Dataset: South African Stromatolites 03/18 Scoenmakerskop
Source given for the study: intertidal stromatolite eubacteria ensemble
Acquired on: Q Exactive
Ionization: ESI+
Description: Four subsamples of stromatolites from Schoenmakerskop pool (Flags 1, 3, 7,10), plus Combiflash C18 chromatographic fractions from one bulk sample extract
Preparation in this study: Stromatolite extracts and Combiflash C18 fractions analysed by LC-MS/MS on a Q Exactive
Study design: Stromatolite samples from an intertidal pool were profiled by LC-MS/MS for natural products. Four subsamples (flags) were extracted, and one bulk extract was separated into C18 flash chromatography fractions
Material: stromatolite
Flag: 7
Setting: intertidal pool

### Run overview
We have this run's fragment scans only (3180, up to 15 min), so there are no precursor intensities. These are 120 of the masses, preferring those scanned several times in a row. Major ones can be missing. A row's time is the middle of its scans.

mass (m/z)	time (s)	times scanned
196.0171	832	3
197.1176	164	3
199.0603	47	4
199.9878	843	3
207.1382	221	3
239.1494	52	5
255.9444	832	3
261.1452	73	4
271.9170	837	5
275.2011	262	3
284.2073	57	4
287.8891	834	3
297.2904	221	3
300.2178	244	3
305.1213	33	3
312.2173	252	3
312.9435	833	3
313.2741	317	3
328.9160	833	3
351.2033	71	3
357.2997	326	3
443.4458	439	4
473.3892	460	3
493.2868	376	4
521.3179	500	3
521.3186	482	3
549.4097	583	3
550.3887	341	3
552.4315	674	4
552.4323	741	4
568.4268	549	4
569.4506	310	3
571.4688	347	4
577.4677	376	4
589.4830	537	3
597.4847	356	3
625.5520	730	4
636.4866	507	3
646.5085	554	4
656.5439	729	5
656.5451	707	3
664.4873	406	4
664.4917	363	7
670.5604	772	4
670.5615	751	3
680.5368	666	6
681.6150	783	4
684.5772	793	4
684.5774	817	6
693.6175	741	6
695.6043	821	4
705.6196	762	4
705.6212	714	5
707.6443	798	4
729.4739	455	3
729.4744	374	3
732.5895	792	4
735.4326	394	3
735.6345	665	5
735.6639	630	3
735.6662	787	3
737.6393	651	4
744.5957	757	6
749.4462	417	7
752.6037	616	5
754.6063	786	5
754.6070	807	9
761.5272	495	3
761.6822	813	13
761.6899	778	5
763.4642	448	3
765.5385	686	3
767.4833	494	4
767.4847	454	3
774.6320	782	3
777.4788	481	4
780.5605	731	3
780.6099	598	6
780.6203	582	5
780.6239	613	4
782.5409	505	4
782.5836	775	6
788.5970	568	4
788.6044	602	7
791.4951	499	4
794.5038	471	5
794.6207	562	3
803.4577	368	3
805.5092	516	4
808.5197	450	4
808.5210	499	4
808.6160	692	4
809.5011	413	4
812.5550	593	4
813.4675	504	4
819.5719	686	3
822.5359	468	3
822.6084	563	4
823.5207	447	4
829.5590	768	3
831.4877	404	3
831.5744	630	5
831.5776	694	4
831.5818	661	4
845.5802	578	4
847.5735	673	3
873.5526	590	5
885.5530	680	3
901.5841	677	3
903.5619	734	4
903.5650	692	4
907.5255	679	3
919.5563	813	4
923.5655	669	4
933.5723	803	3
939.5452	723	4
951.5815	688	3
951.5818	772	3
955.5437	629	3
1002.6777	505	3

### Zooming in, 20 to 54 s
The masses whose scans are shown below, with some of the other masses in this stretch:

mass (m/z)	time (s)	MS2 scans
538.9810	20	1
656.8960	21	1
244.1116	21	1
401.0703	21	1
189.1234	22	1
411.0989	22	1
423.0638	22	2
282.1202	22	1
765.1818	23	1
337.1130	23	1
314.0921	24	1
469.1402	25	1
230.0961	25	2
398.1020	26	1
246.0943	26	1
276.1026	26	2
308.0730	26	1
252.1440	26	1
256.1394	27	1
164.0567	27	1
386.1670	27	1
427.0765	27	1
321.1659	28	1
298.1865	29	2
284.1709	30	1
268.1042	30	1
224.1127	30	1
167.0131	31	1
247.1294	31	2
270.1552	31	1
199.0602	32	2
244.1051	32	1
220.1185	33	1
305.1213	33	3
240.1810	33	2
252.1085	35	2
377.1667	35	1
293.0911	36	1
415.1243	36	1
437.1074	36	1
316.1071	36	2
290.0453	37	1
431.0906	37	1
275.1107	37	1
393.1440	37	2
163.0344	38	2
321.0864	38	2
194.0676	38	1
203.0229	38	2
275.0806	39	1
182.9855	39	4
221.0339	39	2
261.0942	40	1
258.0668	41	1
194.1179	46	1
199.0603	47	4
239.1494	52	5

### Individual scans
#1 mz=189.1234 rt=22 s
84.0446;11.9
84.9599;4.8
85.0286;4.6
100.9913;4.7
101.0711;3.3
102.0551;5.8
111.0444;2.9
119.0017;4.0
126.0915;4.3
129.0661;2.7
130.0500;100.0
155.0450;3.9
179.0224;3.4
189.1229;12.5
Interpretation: The ion is C8H17N2O3+. Estimated probability 1.00. Likely class: Carboxylic acids and derivatives.
Structure candidates for C8H16N2O3 [M+H]+, most likely first: propan-2-yl (2S)-2,5-diamino-5-oxopentanoate, CC(C)OC(=O)C(N)CCC(N)=O, p=16%; other, p=84%

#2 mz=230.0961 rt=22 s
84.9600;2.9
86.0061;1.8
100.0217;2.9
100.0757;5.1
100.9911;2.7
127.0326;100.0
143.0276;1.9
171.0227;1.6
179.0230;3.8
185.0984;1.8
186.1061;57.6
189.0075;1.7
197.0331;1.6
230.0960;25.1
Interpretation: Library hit: Ergothioneine; C9H15N3O2S; [M+H]+; C[N+](C)(C)C(Cc1c[nH]c(=S)[nH]1)C(=O)[O-]. Stereochemistry is not determined.

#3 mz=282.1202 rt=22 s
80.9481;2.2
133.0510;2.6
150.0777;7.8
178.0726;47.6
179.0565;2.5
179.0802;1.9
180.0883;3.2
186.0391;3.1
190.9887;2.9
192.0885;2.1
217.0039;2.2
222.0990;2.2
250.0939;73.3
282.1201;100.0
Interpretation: Fragments: 250.0939 C10H12N5O3+, 178.0726 C7H8N5O+, 150.0777 C6H8N5+. Best ion formula, uncertain: C11H16N5O4+. Estimated probability 0.58.
Structure candidates for C11H15N5O4 [M+H]+, most likely first: 2-[(6-aminopurin-9-yl)methyl]-5-methoxyoxolane-3,4-diol, COC1OC(Cn2cnc3c(N)ncnc32)C(O)C1O, p=28%; COC1C(c2[nH]nc3c(N)ncnc23)OC(CO)C1O, p=5%; COC1C(CO)OC(c2[nH]nc3c(N)ncnc23)C1O, p=4%; other, p=63%

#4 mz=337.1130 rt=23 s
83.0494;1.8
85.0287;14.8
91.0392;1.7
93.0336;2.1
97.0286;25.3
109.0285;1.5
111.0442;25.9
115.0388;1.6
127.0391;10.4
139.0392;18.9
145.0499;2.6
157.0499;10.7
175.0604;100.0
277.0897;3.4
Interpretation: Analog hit: 4-hydroxy-5-[[(2R,3R,4S,5S,6R)-3,4,5-trihydroxy-6-(hydroxymethyl)oxan-2-yl]oxymethyl]oxolan-2-one | O=C1CC(O)C(COC2OC(CO)C(O)C(O)C2O)O1 | [M+H]+ | delta +42.0106 | +C2H2O. That gives C13H20O10 ([M+H]+). The formula is firmer than the structure.

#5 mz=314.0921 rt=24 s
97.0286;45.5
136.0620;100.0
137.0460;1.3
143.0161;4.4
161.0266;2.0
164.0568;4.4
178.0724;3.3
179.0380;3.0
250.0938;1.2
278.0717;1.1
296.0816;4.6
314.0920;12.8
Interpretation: Marker ions: 136.0620 protonated adenine. Neutral formula C11H15N5O4S ([M+H]+); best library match 5'-Deoxy-5'-(methylsulfinyl)adenosine, SMILES CS(=O)CC1OC(n2cnc3c(N)ncnc32)C(O)C1O. Compound class: Nucleosides, nucleotides, and analogues > 5'-deoxyribonucleosides.

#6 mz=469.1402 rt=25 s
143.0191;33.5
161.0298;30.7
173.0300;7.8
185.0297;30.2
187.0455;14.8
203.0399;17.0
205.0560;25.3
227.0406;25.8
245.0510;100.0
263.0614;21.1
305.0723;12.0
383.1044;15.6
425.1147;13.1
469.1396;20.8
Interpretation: Tentative formulas, best first: C22H26N2NaO6S+, score 0.10.

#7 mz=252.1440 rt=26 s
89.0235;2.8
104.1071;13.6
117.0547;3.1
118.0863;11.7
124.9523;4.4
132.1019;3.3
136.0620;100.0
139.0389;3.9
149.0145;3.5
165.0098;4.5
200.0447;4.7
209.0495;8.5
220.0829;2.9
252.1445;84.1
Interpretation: Small ions: 136.0620 C5H6N5+, 118.0863 C5H12NO2+, 104.1071 C5H14NO+.

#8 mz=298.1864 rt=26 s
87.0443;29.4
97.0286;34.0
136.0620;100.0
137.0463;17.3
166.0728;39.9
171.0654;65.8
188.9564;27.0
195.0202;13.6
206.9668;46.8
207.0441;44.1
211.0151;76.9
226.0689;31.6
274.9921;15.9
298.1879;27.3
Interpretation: Small ions: 97.0286 C5H5O2+, 87.0443 C4H7O2+.

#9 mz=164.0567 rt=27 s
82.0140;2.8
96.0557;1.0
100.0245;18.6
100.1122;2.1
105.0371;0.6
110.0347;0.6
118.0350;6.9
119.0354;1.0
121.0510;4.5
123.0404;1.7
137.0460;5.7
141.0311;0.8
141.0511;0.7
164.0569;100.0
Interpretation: Neutral losses: HCN to 137.0460, HNCO to 121.0510. The ion is C6H6N5O+.

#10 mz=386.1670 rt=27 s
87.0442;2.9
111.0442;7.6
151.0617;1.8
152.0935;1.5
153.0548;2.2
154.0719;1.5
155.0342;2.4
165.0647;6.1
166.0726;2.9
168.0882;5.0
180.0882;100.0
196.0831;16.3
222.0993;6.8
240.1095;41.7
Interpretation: Neutral losses: C6H10O4 to 240.1095. Fragments: 240.1095 C9H14N5O3+, 196.0831 C7H10N5O2+, 180.0882 C7H10N5O+. Best ion formula, uncertain: C15H24N5O7+. Estimated probability 0.57.

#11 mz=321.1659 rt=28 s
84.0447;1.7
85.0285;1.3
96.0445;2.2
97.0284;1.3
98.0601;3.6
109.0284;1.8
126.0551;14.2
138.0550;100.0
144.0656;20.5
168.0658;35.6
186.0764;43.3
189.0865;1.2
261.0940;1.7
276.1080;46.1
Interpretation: Assigned ions: 276.1080 C11H18NO7+, 186.0764 C8H12NO4+, 168.0658 C8H10NO3+, 138.0550 C7H8NO2+. The ion is C13H25N2O7+. Estimated probability 1.00. Likely class: Organooxygen compounds.

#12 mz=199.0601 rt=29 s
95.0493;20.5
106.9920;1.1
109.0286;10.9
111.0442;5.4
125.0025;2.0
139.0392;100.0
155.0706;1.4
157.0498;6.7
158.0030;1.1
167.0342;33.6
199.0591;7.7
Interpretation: The ion is C9H11O5+. Estimated probability 1.00.

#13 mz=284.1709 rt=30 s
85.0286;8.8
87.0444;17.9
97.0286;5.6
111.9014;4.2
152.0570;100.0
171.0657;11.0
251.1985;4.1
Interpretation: Unassigned.

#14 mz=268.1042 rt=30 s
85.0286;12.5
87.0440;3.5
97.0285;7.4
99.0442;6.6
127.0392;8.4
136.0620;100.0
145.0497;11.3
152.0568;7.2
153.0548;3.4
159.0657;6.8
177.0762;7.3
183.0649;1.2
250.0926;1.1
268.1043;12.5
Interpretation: Neutral losses: C5H8O4 to 136.0620. [M+H]+ of C10H13N5O4, probably Adenosine, Nc1ncnc2c1ncn2C1OC(CO)C(O)C1O. Estimated probability 0.77.
Structure candidates for C10H13N5O4 [M+H]+, most likely first: Adenosine, Nc1ncnc2c1ncn2C1OC(CO)C(O)C1O, p=77%; other, p=23%

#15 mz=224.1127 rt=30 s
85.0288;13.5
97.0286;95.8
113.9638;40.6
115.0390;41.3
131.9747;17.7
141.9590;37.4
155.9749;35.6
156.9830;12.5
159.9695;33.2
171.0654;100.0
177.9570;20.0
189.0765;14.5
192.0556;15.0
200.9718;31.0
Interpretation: Likely formula C8H14O6 ([M+NH4]+, ion C8H18NO6+). Estimated probability 0.98.

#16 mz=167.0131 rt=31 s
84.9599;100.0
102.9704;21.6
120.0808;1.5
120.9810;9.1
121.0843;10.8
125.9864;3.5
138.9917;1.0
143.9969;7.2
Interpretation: Reads as inorganic or metal-containing ion. Estimated probability 0.80.

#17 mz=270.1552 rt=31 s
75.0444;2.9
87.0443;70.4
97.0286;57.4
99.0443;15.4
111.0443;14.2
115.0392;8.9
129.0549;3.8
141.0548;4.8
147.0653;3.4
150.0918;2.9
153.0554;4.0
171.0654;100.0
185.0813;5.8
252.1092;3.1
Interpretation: Likely formula C10H20O7 ([M+NH4]+, ion C10H24NO7+). Estimated probability 0.90.

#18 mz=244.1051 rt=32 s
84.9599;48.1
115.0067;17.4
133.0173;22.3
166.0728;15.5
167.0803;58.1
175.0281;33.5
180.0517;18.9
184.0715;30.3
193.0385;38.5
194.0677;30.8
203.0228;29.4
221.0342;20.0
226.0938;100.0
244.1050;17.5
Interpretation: Neutral losses: H2O to 226.0938.

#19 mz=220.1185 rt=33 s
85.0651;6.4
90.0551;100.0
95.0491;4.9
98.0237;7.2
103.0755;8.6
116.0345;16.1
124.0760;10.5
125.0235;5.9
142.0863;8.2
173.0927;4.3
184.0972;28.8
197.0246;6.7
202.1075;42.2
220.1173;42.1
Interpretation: Assigned ions: 202.1075 C9H16NO4+, 90.0551 C3H8NO2+. [M+H]+, C9H17NO5, CC(C)(CO)C(O)C(=O)NCCC(=O)O, pantothenic acid [level 2]

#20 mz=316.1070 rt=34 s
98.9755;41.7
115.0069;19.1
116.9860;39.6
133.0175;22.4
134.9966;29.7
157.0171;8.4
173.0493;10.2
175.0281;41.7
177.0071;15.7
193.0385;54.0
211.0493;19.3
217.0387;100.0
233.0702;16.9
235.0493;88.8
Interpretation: Probably not a sample metabolite as such: calcium adduct ion, CaC12H22NO6+. Estimated probability 0.78.

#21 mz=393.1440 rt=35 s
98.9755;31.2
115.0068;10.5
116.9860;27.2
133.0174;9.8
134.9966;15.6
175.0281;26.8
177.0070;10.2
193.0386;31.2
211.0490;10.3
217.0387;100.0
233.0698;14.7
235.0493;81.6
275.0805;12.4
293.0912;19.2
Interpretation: Probably not a sample metabolite as such: calcium adduct ion, CaC15H29O9+. Estimated probability 0.76.

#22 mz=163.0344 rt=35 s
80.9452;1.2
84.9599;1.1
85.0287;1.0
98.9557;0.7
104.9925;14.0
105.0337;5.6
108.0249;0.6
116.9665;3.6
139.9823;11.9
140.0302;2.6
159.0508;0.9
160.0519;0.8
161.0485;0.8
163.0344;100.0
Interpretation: Reads as inorganic or metal-containing ion. Estimated probability 0.80.

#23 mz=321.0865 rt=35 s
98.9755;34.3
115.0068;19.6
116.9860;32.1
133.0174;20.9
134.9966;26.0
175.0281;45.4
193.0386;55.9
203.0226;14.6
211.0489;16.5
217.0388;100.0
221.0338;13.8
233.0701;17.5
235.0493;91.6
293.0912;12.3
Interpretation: Probably not a sample metabolite as such: calcium adduct ion, CaC11H21O8+. Estimated probability 0.82.

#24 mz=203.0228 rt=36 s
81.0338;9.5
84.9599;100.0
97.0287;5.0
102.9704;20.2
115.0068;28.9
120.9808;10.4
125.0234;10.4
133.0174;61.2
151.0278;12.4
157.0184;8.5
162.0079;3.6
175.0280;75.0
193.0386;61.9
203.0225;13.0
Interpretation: Probably not a sample metabolite as such: calcium adduct ion, CaC6H11O5+. Estimated probability 0.93.

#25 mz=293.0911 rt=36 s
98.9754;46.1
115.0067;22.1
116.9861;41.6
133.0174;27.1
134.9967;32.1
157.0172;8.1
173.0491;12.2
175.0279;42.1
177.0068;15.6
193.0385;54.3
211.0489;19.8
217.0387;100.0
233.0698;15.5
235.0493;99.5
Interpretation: Probably not a sample metabolite as such: calcium adduct ion, CaC10H21O7+. Estimated probability 0.72.

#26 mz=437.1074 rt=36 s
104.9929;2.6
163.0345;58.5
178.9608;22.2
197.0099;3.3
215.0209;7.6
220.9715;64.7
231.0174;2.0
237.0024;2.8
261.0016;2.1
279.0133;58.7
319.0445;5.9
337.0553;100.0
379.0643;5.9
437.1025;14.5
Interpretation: Tentative formulas, best first: C14H22N4O10P+, score 0.38.

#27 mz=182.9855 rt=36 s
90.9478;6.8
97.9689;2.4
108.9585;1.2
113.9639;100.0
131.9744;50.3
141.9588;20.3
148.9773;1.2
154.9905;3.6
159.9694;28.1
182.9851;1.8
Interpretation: Reads as inorganic or metal-containing ion. Estimated probability 0.80.

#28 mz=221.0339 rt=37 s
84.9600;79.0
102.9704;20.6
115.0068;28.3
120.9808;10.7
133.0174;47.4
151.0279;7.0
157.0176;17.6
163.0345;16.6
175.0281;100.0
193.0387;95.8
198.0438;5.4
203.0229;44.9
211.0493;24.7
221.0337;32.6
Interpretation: Probably not a sample metabolite as such: calcium adduct ion, CaC6H13O6+. Estimated probability 0.86.

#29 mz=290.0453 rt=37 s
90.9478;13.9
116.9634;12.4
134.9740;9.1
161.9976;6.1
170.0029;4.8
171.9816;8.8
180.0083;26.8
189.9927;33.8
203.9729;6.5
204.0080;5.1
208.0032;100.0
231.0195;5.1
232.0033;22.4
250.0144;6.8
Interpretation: Probably not a sample metabolite as such: iron adduct ion, FeC10H18O6+. Estimated probability 0.68.

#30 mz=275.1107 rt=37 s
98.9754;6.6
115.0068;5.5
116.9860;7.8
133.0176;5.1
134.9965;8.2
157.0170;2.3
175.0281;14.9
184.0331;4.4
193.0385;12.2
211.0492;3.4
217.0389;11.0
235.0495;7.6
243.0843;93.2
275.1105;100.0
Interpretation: Neutral losses: CH4O to 243.0843. Best ion formula, uncertain: C10H20NaO7+. Another ion of the same compound would help confirm this. Estimated probability 0.72.

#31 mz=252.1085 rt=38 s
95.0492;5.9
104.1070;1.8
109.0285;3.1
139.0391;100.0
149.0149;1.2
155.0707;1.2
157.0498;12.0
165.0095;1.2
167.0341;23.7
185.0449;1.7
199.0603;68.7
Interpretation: Likely formula C9H14O7 ([M+NH4]+, ion C9H18NO7+). Estimated probability 0.87.

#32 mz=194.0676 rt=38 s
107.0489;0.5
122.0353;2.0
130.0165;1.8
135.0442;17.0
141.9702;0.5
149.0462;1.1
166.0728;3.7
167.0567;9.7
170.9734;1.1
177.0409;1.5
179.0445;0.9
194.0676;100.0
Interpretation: Neutral losses: HCN to 167.0567, CO to 166.0728. Likely formula C7H7N5O2 ([M+H]+, ion C7H8N5O2+).

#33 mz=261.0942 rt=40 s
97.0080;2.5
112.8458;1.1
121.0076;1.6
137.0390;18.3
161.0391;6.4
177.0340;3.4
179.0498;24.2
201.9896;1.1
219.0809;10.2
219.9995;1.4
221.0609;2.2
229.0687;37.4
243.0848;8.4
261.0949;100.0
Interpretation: Neutral losses: H2O to 243.0848, CH4O to 229.0687. Best ion formula, uncertain: C9H18NaO7+. This scan alone may not settle the call.

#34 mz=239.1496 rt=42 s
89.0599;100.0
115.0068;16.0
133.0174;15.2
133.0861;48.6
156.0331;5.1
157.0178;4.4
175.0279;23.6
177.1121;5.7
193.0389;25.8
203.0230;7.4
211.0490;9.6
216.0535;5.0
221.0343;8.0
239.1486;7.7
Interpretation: The ion is C10H23O6+. Possibly formed in the source. Estimated probability 0.96.

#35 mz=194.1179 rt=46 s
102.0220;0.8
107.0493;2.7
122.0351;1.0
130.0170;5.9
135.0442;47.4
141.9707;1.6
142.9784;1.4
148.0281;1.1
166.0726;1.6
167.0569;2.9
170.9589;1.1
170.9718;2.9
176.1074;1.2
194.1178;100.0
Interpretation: Neutral losses: C3H9N to 135.0442. The ion is C11H16NO2+. This scan alone may not settle the call. Estimated probability 0.97.

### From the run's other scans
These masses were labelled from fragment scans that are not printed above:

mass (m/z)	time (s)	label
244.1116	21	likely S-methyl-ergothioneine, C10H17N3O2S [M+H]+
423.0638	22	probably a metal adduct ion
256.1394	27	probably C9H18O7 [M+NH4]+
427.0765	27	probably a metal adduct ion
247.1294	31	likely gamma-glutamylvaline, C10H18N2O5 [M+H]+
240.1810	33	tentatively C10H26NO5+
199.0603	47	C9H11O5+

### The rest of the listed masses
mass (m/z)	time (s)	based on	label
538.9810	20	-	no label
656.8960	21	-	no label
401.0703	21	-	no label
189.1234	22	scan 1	C8H17N2O3+
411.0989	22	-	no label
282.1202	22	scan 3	tentatively C11H16N5O4+
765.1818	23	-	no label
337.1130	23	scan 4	probably C13H20O10 [M+H]+
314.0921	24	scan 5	putatively 5'-Deoxy-5'-(methylsulfinyl)adenosine, C11H15N5O4S [M+H]+
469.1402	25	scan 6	no label
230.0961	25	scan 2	putatively Ergothioneine, C9H15N3O2S [M+H]+
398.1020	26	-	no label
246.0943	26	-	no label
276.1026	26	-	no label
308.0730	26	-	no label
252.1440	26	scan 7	no label
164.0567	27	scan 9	probably C6H6N5O+
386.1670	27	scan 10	tentatively C15H24N5O7+
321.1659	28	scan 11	C13H25N2O7+
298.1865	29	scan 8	no label
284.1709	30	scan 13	no label
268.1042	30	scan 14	likely Adenosine, C10H13N5O4 [M+H]+
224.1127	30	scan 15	probably C8H14O6 [M+NH4]+
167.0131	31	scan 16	probably an inorganic or metal-containing ion
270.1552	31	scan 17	probably C10H20O7 [M+NH4]+
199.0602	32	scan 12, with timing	probably [M+H-2H2O]+ of the molecule that gives 252.1085 (C9H14O7)
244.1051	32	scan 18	no label
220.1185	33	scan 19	putatively pantothenic acid, C9H17NO5 [M+H]+
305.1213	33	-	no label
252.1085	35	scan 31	probably C9H14O7 [M+NH4]+
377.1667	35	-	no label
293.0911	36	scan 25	probably a calcium adduct ion
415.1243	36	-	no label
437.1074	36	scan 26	no label
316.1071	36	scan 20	probably a calcium adduct ion
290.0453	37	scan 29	probably an iron adduct ion
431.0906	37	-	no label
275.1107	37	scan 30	tentatively C10H20NaO7+
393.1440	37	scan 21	probably a calcium adduct ion
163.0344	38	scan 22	probably an inorganic or metal-containing ion
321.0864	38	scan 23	probably a calcium adduct ion
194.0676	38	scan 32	probably C7H7N5O2 [M+H]+
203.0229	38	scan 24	probably a calcium adduct ion
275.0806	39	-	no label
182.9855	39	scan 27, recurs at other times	probably an inorganic or metal-containing ion (perhaps background, or a peak's tail)
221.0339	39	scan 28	probably a calcium adduct ion
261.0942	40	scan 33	tentatively C9H18NaO7+
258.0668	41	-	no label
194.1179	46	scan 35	probably C11H16NO2+
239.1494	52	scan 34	C10H23O6+

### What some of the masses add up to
- At 35 s, 2 masses probably come from one molecule, C9H14O7: 252.1085 [M+NH4]+ and 199.0602 [M+H-2H2O]+.